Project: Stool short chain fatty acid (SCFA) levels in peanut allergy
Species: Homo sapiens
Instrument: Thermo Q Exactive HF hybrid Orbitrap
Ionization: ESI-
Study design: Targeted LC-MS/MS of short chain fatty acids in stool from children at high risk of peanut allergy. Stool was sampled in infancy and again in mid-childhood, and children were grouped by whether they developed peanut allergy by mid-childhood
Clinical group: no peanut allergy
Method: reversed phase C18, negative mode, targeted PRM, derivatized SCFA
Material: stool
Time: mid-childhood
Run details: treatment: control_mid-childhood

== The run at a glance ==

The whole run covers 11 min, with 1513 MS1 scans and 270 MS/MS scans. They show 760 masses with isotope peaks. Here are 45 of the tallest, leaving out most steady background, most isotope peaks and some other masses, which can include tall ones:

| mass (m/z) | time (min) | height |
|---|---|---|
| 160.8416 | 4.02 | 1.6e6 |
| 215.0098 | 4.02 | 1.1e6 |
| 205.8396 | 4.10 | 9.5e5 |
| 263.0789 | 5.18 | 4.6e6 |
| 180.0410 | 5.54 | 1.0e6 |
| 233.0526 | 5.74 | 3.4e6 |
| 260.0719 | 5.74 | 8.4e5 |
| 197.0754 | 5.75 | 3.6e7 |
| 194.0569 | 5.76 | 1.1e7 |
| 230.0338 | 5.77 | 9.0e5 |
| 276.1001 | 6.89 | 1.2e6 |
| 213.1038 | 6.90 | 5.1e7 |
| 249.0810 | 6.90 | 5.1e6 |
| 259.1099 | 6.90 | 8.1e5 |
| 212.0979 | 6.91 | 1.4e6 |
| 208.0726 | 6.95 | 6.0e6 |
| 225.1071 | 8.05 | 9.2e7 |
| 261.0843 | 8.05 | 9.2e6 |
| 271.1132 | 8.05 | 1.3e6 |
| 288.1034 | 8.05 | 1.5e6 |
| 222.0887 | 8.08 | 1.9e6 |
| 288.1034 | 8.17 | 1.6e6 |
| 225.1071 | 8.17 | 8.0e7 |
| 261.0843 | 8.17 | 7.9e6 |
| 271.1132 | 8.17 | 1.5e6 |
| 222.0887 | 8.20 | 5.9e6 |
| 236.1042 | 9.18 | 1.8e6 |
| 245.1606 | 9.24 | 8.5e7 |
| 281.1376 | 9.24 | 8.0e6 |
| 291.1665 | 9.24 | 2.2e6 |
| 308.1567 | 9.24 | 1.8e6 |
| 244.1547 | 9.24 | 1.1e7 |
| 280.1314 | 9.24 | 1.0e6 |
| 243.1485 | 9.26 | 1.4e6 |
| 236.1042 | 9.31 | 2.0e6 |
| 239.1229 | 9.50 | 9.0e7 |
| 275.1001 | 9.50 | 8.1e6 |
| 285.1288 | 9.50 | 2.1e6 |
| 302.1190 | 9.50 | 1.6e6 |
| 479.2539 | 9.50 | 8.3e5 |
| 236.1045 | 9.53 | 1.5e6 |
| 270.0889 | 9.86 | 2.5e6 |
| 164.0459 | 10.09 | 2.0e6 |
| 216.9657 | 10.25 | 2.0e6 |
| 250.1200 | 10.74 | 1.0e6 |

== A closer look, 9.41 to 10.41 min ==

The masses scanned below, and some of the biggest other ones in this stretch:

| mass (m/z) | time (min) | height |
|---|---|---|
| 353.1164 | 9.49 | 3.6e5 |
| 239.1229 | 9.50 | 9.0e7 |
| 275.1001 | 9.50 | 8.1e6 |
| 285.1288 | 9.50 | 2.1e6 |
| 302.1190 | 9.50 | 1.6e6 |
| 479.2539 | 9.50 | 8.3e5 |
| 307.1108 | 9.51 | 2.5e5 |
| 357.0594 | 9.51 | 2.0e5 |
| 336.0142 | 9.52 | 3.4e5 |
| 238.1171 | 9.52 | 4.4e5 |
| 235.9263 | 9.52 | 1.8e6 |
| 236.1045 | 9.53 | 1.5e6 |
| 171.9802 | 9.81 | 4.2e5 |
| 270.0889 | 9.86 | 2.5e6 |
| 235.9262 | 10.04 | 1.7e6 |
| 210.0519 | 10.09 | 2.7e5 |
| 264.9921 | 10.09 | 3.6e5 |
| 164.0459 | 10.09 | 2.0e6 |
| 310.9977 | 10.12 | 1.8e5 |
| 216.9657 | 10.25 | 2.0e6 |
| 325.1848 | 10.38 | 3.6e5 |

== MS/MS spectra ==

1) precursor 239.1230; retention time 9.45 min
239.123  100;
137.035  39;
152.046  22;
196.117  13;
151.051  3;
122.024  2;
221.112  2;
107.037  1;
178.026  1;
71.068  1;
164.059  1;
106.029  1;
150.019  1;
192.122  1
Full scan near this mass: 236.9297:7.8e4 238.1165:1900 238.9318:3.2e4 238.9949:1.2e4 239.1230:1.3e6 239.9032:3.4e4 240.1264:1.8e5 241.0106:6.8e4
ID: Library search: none. No confident formula. Mass differences fit HNCO to 196.117.

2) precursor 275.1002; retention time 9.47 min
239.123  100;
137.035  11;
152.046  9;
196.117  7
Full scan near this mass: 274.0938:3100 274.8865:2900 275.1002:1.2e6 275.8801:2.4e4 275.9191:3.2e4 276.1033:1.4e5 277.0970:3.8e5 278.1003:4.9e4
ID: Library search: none. Formula candidates: C17H17ClF-, score 0.08. Mass differences fit HCl to 239.123.

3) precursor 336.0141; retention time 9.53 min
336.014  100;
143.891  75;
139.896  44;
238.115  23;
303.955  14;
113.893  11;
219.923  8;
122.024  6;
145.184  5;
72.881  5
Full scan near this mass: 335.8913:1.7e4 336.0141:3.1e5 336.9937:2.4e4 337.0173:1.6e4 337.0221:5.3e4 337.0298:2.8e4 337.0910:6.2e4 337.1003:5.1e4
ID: Likely inorganic or metal-containing ion.

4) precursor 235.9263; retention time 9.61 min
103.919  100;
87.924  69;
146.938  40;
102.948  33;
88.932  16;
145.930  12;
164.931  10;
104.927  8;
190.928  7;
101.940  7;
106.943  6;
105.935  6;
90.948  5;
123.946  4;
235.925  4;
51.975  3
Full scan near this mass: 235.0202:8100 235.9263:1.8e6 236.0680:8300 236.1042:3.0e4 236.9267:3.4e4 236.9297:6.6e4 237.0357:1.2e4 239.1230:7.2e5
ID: Likely inorganic or metal-containing ion.

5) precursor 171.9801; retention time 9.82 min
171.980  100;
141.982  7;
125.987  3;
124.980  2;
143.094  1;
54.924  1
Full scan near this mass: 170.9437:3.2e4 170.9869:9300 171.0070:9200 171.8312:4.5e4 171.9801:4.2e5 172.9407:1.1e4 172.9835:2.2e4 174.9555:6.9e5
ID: Likely formula C6H4ClNO3 ([M-H]-, ion C6H3ClNO3-).

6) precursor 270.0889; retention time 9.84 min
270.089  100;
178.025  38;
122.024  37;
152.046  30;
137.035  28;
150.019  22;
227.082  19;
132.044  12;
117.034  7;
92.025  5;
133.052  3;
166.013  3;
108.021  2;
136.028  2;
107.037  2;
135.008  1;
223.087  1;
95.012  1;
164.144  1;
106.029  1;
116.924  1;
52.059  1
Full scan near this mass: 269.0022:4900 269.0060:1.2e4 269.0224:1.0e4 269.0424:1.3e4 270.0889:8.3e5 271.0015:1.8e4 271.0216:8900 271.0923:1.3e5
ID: Likely N'-(4-nitrophenyl)-2-phenylacetohydrazide, O=C(Cc1ccccc1)NNc1ccc([N+](=O)[O-])cc1 (C14H13N3O3, [M-H]-).
Ranked candidates for C14H13N3O3 [M-H]-:
N'-(4-nitrophenyl)-2-phenylacetohydrazide, O=C(Cc1ccccc1)NNc1ccc([N+](=O)[O-])cc1, p=0.74
none of these, p=0.26
Annotated peaks:
92.025 C4H2N3-
108.021 C4H2N3O-
117.034 C8H5O- (piece *C(=O)Cc1ccccc1)
122.024 C6H4NO2- (piece *c1ccc([N+](=O)[O-])cc1)
132.044 C8H6NO- (piece *NC(=O)Cc1ccccc1)
137.035 C6H5N2O2- (piece *Nc1ccc([N+](=O)[O-])cc1)
150.019 C7H4NO3-
152.046 C6H6N3O2- (piece *NNc1ccc([N+](=O)[O-])cc1)
178.025 C7H4N3O3- (piece *C(=O)NNc1ccc([N+](=O)[O-])cc1)
227.082 C13H11N2O2- (HNCO lost)
270.089 precursor

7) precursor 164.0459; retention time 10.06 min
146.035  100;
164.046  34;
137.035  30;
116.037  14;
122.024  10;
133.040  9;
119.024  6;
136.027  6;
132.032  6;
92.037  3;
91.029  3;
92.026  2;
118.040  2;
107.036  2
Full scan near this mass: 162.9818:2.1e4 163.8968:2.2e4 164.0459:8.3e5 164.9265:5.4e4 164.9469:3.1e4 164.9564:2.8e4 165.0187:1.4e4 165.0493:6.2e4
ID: Ion formula probably C7H6N3O2-.
Annotated peaks:
122.024 C6H4NO2- (CH2N2 lost)
137.035 C6H5N2O2- (HCN lost)
146.035 C7H4N3O- (H2O lost)
164.046 precursor

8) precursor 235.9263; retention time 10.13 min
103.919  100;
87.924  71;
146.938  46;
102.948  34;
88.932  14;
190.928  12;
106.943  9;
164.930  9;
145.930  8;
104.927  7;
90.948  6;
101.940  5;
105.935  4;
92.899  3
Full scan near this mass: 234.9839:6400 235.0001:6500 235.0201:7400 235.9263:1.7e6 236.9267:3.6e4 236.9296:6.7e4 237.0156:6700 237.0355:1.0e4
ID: Likely inorganic or metal-containing ion.

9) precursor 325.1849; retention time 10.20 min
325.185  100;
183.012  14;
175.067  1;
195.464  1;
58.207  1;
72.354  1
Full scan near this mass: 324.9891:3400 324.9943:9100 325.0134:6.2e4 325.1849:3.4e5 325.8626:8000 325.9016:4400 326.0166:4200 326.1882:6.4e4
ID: Likely Dodecylbenzenesulfonic acid, CCCCCCCCCCCCc1ccc(S(=O)(=O)O)cc1 or a close isomer (C18H30O3S, [M-H]-). Likely class: Benzene and substituted derivatives. This scan alone may not settle the call.
Ranked candidates for C18H30O3S [M-H]-:
Dodecylbenzenesulfonic acid, CCCCCCCCCCCCc1ccc(S(=O)(=O)O)cc1, p=0.44
4-dodecan-3-ylbenzenesulfonic acid, CCCCCCCCCC(CC)c1ccc(S(=O)(=O)O)cc1, p=0.10
none of these, p=0.46
Annotated peaks:
183.012 C8H7O3S-
325.185 precursor

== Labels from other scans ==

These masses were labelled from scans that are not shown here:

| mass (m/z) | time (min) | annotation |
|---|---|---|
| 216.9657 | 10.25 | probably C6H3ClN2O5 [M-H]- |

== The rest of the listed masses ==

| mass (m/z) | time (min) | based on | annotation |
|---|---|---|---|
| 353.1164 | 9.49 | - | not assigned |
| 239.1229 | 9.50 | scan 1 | not assigned |
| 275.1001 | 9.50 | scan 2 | not assigned |
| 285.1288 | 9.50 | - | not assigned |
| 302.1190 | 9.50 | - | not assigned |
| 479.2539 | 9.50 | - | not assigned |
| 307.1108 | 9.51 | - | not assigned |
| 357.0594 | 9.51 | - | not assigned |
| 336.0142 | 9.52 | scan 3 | probably an inorganic or metal-containing ion |
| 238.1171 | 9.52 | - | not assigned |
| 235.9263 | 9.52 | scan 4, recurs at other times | probably an inorganic or metal-containing ion (perhaps background, or a peak's tail) |
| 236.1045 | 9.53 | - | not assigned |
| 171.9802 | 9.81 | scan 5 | probably C6H4ClNO3 [M-H]- |
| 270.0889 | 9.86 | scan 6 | likely N'-(4-nitrophenyl)-2-phenylacetohydrazide, C14H13N3O3 [M-H]- |
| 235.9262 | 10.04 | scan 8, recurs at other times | probably an inorganic or metal-containing ion (perhaps background, or a peak's tail) |
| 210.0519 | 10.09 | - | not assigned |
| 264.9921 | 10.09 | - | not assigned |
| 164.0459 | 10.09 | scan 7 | tentatively C7H6N3O2- |
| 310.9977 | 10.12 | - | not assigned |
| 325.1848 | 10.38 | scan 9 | likely Dodecylbenzenesulfonic acid or an isomer, C18H30O3S [M-H]-, usually a lab contaminant |